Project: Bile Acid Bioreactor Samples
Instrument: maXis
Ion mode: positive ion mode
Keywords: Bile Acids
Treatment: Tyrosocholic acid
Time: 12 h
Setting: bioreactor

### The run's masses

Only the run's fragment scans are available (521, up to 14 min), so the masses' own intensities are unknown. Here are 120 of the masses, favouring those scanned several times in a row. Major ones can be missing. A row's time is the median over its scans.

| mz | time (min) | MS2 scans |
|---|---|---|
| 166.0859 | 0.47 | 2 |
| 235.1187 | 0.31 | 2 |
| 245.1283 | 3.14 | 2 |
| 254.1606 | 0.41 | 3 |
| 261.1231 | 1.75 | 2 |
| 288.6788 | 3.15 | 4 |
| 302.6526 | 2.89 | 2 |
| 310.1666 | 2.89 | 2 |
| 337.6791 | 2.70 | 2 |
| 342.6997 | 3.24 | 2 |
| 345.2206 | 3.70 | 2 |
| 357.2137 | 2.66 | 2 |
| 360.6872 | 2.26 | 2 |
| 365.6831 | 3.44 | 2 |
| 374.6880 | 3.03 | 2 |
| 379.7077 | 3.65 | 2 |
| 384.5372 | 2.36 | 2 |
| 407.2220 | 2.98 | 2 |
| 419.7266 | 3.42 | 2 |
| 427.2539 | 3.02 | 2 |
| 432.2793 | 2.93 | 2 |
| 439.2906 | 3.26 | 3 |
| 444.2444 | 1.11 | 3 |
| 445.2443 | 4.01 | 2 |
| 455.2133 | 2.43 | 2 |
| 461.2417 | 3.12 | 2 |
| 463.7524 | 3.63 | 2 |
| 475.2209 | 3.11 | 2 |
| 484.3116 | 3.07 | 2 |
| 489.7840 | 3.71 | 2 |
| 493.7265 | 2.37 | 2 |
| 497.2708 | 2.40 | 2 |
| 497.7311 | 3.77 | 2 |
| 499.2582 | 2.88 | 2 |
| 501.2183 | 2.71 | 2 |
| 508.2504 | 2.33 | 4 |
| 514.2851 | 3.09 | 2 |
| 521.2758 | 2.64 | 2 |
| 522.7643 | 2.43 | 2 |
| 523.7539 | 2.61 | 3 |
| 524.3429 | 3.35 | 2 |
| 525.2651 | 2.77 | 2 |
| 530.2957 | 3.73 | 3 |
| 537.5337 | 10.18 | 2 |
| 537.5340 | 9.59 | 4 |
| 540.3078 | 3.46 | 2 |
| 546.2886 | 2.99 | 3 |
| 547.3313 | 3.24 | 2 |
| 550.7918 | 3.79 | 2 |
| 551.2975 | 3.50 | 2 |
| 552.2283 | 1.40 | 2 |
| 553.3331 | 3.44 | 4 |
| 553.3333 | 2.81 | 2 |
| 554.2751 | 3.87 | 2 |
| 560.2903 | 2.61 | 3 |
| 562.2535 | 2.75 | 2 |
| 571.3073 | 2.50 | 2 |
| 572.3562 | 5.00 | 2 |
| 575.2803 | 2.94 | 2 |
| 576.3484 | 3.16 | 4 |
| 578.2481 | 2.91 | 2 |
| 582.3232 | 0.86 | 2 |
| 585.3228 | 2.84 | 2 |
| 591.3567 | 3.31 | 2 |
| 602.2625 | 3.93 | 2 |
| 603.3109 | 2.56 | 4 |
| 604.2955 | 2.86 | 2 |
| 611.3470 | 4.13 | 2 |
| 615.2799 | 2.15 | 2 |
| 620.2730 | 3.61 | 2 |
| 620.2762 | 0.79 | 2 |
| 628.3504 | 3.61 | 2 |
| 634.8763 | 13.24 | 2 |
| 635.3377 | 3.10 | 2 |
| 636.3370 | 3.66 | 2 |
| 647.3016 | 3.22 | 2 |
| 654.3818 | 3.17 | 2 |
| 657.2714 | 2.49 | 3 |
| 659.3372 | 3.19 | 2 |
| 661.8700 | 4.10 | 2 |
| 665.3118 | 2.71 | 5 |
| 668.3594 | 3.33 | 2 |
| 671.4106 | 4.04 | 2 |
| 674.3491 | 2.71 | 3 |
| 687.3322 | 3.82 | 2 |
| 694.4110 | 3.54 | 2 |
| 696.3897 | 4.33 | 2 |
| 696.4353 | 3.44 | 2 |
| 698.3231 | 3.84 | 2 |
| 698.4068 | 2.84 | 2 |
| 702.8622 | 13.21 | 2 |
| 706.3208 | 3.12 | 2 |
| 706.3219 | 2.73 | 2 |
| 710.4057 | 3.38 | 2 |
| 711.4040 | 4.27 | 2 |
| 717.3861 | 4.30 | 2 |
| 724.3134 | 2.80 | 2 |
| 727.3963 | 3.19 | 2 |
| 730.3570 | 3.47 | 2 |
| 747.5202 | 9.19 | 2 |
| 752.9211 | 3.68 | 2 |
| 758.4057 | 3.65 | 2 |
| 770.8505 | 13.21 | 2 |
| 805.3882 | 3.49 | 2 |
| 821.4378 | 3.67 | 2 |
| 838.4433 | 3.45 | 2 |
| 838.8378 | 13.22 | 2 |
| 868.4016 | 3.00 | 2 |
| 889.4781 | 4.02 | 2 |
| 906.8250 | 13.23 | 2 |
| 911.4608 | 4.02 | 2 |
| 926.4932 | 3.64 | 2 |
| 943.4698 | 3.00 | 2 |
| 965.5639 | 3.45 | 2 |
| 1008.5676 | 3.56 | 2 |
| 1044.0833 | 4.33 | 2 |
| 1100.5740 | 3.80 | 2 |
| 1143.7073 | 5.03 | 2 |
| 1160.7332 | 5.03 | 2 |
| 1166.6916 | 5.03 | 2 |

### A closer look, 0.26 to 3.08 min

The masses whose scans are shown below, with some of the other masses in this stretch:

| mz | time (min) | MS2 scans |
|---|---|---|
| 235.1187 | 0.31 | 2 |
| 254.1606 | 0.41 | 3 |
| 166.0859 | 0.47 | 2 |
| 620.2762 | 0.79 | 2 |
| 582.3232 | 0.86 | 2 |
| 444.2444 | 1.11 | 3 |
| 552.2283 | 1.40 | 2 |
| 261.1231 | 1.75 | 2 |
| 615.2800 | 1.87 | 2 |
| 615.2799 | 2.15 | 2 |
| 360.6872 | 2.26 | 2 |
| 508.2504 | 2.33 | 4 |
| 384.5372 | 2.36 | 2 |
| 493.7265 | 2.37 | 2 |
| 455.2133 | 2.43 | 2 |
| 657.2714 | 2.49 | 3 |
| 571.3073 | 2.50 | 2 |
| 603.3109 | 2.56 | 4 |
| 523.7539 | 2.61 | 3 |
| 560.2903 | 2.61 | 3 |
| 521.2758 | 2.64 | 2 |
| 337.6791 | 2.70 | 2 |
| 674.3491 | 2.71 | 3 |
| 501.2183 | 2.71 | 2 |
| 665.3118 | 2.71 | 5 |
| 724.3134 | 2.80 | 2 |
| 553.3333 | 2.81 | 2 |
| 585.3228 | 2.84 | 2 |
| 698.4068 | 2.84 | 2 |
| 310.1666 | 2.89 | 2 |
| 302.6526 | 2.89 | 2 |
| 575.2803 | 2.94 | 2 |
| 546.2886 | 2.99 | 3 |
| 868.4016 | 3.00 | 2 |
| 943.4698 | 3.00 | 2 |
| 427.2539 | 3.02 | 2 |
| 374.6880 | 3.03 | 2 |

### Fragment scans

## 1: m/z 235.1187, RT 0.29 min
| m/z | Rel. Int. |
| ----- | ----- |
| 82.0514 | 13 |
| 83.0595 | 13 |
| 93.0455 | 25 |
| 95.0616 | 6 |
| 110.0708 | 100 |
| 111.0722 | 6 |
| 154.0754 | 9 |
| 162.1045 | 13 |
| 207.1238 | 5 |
Formula C11H14N4O2, ion [M+H]+. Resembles Cyclo(his-pro) (O=C1NC(Cc2cnc[nH]2)C(=O)N2CCCC12) but not peak for peak; possibly an isomer.
Peak formulas, by exact mass:
83.0595 C4H7N2+
93.0455 C5H5N2+
95.0616 C5H7N2+
110.0708 C5H8N3+
207.1238 C10H15N4O+ (CO lost)

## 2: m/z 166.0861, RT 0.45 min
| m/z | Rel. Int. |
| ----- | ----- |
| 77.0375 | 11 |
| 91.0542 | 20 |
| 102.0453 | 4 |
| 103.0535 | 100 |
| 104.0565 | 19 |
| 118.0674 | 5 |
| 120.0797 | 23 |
[M+H]+ of C9H11NO2. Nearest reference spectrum Phenylalanine, NC(Cc1ccccc1)C(=O)O; the fit is partial, so an isomer is as likely.
Peak formulas, by exact mass:
77.0375 C6H5+ (C3H7NO2 lost)
91.0542 C7H7+ (C2H5NO2 lost)
103.0535 C8H7+ (CH5NO2 lost)
120.0797 C8H10N+ (CH2O2 lost)

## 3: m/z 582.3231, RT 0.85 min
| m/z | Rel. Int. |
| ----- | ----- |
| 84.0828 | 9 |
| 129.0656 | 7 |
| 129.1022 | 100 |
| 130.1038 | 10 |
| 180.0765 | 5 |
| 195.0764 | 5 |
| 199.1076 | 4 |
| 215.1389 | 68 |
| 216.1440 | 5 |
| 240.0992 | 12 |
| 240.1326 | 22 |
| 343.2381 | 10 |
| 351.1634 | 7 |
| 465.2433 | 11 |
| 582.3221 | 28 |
Likely formula C26H43N7O8 ([M+H]+, ion C26H44N7O8+). Confidence 0.97. Likely class: Polypeptides.
Peak formulas, by exact mass:
129.0656 C5H9N2O2+
129.1022 C6H13N2O+
180.0765 C8H10N3O2+
195.0764 C9H11N2O3+
199.1076 C9H15N2O3+
215.1389 C10H19N2O3+
343.2381 C21H31N2O2+
582.3221 C26H44N7O8+ (precursor)

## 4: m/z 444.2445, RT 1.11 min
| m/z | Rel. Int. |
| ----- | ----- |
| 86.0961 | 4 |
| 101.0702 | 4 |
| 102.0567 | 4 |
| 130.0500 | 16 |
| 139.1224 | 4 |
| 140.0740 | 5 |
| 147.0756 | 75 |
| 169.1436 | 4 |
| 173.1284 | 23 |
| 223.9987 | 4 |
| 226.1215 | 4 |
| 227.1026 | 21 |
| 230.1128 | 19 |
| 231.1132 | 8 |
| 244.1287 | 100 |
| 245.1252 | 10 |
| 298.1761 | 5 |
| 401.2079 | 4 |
Likely formula C19H33N5O7 ([M+H]+, ion C19H34N5O7+). Confidence 0.97.
Candidates for C19H33N5O7 [M+H]+, with the chance of each:
CCC(C)C(NC(=O)C(N)CO)C(=O)N1CCCC1C(=O)NC(CCC(N)=O)C(=O)O (in silico) (13%)
CC(C)CC(NC(=O)C(N)CO)C(=O)N1CCCC1C(=O)NC(CCC(N)=O)C(=O)O (in silico) (6%)
other (81%)
Peak formulas, by exact mass:
86.0961 C5H12N+
102.0567 C4H8NO2+
130.0500 C5H8NO3+
147.0756 C5H11N2O3+
173.1284 C8H17N2O2+
227.1026 C10H15N2O4+
230.1128 C9H16N3O4+
244.1287 C10H18N3O4+
245.1252 C9H17N4O4+
298.1761 C14H24N3O4+

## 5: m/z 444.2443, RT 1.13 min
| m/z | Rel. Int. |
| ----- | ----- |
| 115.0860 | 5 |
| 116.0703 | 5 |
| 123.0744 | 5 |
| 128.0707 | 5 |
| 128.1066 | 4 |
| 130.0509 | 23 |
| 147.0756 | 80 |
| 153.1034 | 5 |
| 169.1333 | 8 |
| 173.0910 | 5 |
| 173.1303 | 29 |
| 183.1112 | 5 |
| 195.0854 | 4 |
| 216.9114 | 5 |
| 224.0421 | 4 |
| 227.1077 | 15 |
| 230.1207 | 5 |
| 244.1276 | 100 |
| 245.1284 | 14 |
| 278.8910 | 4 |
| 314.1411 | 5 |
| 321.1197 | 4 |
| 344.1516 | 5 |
Likely formula C19H33N5O7 ([M+H]+, ion C19H34N5O7+). Confidence 0.96.
Candidates for C19H33N5O7 [M+H]+, with the chance of each:
CCC(C)C(NC(=O)C(N)CO)C(=O)N1CCCC1C(=O)NC(CCC(N)=O)C(=O)O (in silico) (13%)
CC(C)CC(NC(=O)C(N)CO)C(=O)N1CCCC1C(=O)NC(CCC(N)=O)C(=O)O (in silico) (6%)
other (81%)
Peak formulas, by exact mass:
115.0860 C5H11N2O+
116.0703 C5H10NO2+
128.0707 C6H10NO2+
130.0509 C5H8NO3+
147.0756 C5H11N2O3+
153.1034 C8H13N2O+
169.1333 C9H17N2O+
173.0910 C7H13N2O3+
173.1303 C8H17N2O2+
224.0421 C7H6N5O4+
227.1077 C15H15O2+

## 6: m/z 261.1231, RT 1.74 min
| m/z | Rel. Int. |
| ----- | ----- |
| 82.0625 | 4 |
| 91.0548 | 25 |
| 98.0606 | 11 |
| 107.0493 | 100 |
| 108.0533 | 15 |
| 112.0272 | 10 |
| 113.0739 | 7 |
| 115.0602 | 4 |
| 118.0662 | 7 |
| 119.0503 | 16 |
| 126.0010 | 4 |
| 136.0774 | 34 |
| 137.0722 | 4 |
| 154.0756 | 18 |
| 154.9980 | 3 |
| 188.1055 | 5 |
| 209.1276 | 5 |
C14H16N2O3, [M+H]+: cyclo(tyrosyl-prolyl) or an isomer (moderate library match). O=C1C(Cc2ccc(O)cc2)N=C(O)C2CCCN12.
Peak formulas, by exact mass:
91.0548 C7H7+
98.0606 C5H8NO+
107.0493 C7H7O+
118.0662 C8H8N+
119.0503 C8H7O+
136.0774 C8H10NO+
137.0722 C7H9N2O+
188.1055 C12H14NO+ (C2H3NO2 lost)

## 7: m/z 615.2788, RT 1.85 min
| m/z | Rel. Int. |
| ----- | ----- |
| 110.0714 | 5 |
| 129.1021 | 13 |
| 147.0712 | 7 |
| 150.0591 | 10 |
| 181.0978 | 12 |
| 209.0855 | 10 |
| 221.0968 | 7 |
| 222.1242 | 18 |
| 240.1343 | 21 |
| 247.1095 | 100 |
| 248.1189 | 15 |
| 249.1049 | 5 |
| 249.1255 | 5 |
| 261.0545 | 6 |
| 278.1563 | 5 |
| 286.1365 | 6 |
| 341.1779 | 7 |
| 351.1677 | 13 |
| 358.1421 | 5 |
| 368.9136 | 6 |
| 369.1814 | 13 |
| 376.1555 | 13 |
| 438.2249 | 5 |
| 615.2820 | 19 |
Likely formula C26H42N6O9S ([M+H]+, ion C26H43N6O9S+). Confidence 0.95.
Candidates for C26H42N6O9S [M+H]+, with the chance of each:
CSCCC(NC(=O)C1CCCN1C(=O)C(CCC(=O)O)NC(=O)C(CCCCN)NC(=O)C1CCC(=O)N1)C(=O)O (in silico) (21%)
other (79%)
Peak formulas, by exact mass:
110.0714 C5H8N3+
129.1021 C6H13N2O+
150.0591 C5H12NO2S+
181.0978 C9H13N2O2+
222.1242 C11H16N3O2+
240.1343 C11H18N3O3+
615.2820 C26H43N6O9S+ (precursor)

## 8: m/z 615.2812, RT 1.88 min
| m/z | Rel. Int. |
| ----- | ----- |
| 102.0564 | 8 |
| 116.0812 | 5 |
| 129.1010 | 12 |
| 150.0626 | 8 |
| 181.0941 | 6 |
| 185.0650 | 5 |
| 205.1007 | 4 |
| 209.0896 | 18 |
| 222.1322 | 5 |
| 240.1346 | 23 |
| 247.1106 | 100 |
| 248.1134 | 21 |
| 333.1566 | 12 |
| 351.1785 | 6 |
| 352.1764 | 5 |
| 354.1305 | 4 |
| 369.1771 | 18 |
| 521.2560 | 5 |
Likely formula C26H42N6O9S ([M+H]+, ion C26H43N6O9S+). Confidence 0.90. Likely class: Polypeptides.
Peak formulas, by exact mass:
102.0564 C4H8NO2+
116.0812 C4H10N3O+
181.0941 C4H13N4O4+
240.1346 C11H18N3O3+

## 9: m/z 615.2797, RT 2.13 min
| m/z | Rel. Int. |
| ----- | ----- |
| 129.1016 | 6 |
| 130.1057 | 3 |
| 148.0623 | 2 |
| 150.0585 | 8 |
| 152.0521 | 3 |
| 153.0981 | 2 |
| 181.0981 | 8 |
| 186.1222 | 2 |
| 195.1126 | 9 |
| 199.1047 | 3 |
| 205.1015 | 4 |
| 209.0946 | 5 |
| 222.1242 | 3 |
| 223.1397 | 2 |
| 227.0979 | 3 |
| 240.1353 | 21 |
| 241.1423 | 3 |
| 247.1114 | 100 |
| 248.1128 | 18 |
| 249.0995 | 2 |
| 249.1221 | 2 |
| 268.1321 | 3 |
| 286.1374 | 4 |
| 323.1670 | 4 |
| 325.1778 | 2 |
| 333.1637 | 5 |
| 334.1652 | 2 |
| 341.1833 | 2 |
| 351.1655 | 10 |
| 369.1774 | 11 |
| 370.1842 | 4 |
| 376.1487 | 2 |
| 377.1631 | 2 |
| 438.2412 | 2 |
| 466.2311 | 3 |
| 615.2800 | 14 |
Likely formula C26H42N6O9S ([M+H]+, ion C26H43N6O9S+). Confidence 0.91.
Candidates for C26H42N6O9S [M+H]+, with the chance of each:
CSCCC(NC(=O)C1CCCN1C(=O)C(CCC(=O)O)NC(=O)C(CCCCN)NC(=O)C1CCC(=O)N1)C(=O)O (in silico) (23%)
other (77%)
Peak formulas, by exact mass:
129.1016 C6H13N2O+
150.0585 C5H12NO2S+
181.0981 C9H13N2O2+
195.1126 C10H15N2O2+
615.2800 C26H43N6O9S+ (precursor)

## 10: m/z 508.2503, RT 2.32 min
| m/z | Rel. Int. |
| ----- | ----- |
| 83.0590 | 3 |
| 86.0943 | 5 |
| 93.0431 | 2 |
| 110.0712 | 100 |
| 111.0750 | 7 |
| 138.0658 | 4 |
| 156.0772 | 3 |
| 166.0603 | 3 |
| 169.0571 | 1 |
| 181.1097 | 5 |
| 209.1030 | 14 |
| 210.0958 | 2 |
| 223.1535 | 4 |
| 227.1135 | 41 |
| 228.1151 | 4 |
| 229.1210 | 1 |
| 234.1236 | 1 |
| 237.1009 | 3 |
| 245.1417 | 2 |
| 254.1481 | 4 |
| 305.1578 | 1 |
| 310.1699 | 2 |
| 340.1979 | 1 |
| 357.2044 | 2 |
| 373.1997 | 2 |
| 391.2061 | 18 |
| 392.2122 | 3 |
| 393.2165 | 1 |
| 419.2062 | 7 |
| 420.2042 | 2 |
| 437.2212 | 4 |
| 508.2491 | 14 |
Likely formula C22H33N7O7 ([M+H]+, ion C22H34N7O7+). Confidence 0.94.
Candidates for C22H33N7O7 [M+H]+, with the chance of each:
CCC(C)C(NC(=O)CNC(=O)C1CCC(=O)N1)C(=O)NC(Cc1cnc[nH]1)C(=O)NC(C)C(=O)O (in silico) (21%)
other (79%)
Peak formulas, by exact mass:
110.0712 C5H8N3+
138.0658 C6H8N3O+
508.2491 C22H34N7O7+ (precursor)

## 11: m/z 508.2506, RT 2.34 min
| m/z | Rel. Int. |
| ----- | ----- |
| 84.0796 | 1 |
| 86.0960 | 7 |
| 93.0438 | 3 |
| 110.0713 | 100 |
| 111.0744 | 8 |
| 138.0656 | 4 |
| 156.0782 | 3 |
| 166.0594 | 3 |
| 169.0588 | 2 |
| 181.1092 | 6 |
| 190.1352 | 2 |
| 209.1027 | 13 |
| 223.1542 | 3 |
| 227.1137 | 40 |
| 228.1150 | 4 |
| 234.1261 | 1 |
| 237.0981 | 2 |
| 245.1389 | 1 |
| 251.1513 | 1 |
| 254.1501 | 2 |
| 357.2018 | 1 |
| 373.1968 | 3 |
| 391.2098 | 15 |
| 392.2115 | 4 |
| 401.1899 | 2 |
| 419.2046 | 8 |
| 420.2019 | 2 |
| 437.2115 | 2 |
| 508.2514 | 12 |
Likely formula C22H33N7O7 ([M+H]+, ion C22H34N7O7+). Confidence 0.94.
Candidates for C22H33N7O7 [M+H]+, with the chance of each:
CCC(C)C(NC(=O)CNC(=O)C1CCC(=O)N1)C(=O)NC(Cc1cnc[nH]1)C(=O)NC(C)C(=O)O (in silico) (21%)
other (79%)
Peak formulas, by exact mass:
86.0960 C5H12N+
110.0713 C5H8N3+
138.0656 C6H8N3O+
181.1092 C8H13N4O+
391.2098 C18H27N6O4+
419.2046 C19H27N6O5+ (C3H7NO2 lost)
508.2514 C22H34N7O7+ (precursor)

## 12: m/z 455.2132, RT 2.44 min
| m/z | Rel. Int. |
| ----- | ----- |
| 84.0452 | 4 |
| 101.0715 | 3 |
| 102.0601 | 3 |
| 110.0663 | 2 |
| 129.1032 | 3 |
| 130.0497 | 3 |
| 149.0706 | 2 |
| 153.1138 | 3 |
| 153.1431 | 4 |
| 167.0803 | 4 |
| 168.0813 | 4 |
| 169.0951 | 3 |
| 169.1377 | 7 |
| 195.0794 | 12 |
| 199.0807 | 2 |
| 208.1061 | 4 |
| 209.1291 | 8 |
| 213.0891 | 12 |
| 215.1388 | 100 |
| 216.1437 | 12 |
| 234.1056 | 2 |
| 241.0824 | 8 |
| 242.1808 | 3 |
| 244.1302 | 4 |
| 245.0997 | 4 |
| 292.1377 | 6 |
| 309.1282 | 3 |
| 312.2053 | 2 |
Likely formula C20H30N4O8 ([M+H]+, ion C20H31N4O8+). Confidence 0.93.
Candidates for C20H30N4O8 [M+H]+, with the chance of each:
CC(C)C(NC(=O)C1CCCN1C(=O)C(CCC(=O)O)NC(=O)C1CCC(=O)N1)C(=O)O (in silico) (22%)
other (78%)
Peak formulas, by exact mass:
167.0803 C8H11N2O2+
168.0813 C12H10N+
195.0794 C14H11O+
209.1291 C11H17N2O2+
215.1388 C10H19N2O3+
241.0824 C10H13N2O5+
292.1377 C12H22NO7+

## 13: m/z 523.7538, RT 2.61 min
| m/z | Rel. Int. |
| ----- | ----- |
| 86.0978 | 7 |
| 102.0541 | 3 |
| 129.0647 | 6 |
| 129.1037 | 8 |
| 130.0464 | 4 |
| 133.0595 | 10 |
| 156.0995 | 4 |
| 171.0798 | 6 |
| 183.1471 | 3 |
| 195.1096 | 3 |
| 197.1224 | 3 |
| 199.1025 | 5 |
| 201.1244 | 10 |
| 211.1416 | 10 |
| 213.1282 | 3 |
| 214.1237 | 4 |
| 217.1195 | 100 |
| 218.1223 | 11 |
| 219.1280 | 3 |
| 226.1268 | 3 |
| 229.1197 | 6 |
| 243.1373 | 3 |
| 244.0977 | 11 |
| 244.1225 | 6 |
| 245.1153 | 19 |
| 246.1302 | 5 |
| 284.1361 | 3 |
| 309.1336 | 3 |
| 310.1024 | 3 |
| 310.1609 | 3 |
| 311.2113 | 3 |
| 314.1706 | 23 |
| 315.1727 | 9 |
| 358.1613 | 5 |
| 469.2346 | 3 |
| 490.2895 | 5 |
Low-mass fragments fit 129.1037 C6H13N2O+, 86.0978 C5H12N+. No confident formula. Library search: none.

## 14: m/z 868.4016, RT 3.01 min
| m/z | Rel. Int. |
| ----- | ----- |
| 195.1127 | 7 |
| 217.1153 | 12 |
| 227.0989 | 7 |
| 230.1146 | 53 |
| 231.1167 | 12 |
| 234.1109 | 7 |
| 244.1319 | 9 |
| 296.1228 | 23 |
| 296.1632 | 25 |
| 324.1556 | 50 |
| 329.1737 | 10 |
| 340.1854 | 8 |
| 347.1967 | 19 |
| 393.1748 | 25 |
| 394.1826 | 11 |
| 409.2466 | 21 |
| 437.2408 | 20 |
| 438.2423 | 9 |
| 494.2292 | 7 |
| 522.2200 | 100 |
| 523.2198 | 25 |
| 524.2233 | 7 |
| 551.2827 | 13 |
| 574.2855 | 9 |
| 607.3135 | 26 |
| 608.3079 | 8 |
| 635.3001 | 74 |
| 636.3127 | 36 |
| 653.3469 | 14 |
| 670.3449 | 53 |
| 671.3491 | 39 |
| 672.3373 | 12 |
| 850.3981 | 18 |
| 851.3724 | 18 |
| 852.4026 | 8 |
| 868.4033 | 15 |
Tentative composition C37H58N9O15+. Confidence 0.79.
Peak formulas, by exact mass:
195.1127 C10H15N2O2+
850.3981 C37H56N9O14+ (H2O lost)
851.3724 C37H55N8O15+ (NH3 lost)
868.4033 C37H58N9O15+ (precursor)

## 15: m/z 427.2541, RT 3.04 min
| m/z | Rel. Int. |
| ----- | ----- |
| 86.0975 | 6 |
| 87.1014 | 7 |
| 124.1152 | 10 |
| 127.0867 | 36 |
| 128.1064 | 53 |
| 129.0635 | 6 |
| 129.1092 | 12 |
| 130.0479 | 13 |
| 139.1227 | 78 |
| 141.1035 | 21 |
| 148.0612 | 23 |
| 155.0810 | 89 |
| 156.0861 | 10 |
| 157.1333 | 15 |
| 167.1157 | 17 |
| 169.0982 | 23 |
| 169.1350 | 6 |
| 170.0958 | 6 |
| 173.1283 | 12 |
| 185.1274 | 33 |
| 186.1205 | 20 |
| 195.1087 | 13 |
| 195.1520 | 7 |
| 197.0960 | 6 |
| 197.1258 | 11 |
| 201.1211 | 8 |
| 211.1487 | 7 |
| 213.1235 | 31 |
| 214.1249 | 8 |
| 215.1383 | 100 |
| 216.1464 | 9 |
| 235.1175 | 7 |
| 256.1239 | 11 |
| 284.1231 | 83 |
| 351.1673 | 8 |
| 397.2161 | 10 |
Low-mass fragments fit 86.0975 C5H12N+. No confident formula. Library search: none.

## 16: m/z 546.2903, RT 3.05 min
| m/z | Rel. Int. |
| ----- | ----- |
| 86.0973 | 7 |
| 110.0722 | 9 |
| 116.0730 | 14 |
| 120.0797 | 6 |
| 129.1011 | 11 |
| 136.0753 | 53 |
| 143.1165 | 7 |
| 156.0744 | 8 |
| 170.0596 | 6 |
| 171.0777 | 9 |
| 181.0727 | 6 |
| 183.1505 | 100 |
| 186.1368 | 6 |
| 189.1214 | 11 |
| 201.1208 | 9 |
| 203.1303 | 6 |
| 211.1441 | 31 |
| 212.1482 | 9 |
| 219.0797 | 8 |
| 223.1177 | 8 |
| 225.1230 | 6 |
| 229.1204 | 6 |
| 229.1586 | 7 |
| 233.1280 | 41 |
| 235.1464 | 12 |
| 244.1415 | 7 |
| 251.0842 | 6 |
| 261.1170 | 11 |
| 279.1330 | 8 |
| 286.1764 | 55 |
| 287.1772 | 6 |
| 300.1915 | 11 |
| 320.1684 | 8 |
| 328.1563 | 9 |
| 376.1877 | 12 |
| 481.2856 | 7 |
Likely formula C27H39N5O7 ([M+H]+, ion C27H40N5O7+). This scan alone may not settle the call. Confidence 0.73.
Peak formulas, by exact mass:
86.0973 C5H12N+
110.0722 C5H8N3+
120.0797 C8H10N+
129.1011 C6H13N2O+
136.0753 C8H10NO+
170.0596 C11H8NO+
171.0777 C7H11N2O3+
181.0727 C7H9N4O2+
183.1505 C10H19N2O+
211.1441 C11H19N2O2+
219.0797 C16H11O+
225.1230 C11H17N2O3+
229.1586 C16H21O+
233.1280 C13H17N2O2+
261.1170 C9H17N4O5+
286.1764 C13H24N3O4+
300.1915 C14H26N3O4+
328.1563 C19H22NO4+

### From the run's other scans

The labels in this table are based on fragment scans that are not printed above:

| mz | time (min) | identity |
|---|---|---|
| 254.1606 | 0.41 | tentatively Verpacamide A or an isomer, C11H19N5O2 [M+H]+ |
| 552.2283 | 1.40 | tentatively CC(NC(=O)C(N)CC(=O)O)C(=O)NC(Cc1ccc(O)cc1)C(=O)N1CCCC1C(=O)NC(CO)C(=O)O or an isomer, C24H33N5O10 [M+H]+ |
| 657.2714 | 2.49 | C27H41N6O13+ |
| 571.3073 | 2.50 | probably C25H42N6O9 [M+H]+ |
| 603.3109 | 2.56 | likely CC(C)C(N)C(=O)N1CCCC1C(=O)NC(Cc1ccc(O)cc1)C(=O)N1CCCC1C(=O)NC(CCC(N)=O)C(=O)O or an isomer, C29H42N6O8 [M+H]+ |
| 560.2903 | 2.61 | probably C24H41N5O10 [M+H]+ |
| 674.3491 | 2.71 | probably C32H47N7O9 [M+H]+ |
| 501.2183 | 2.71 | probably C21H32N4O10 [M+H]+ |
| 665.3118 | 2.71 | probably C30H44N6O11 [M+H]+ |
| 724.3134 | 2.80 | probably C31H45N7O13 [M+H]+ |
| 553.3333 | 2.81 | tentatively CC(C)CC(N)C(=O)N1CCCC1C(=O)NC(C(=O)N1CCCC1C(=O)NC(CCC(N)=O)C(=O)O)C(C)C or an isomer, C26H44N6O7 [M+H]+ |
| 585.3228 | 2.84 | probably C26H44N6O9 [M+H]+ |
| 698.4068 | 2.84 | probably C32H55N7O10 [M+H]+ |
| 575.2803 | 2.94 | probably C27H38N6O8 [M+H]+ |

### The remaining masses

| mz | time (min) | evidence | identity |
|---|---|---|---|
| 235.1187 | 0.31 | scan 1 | tentatively Cyclo(his-pro) or an isomer, C11H14N4O2 [M+H]+ |
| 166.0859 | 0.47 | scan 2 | tentatively Phenylalanine or an isomer, C9H11NO2 [M+H]+ |
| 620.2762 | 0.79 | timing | probably [M+K]+ of the molecule that gives 582.3232 (C26H43N7O8) |
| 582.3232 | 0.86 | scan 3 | probably C26H43N7O8 [M+H]+ |
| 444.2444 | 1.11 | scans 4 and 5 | probably C19H33N5O7 [M+H]+ |
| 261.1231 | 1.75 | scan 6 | tentatively cyclo(tyrosyl-prolyl) or an isomer, C14H16N2O3 [M+H]+ |
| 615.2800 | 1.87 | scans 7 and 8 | probably C26H42N6O9S [M+H]+ |
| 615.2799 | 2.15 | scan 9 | probably C26H42N6O9S [M+H]+ |
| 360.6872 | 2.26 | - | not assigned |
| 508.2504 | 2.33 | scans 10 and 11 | probably C22H33N7O7 [M+H]+ |
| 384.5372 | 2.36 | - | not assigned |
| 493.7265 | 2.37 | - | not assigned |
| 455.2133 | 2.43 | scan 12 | probably C20H30N4O8 [M+H]+ |
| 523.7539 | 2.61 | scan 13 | not assigned |
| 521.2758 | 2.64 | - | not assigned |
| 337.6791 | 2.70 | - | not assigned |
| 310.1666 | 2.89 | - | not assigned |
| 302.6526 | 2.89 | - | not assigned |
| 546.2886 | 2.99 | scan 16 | probably C27H39N5O7 [M+H]+ |
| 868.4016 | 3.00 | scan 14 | tentatively C37H58N9O15+ |
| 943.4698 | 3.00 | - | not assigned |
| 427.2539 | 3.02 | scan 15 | not assigned |
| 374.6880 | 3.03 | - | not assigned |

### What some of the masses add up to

- At 0.86 min, 2 masses probably come from one molecule, C26H43N7O8: 582.3232 [M+H]+ and 620.2762 [M+K]+.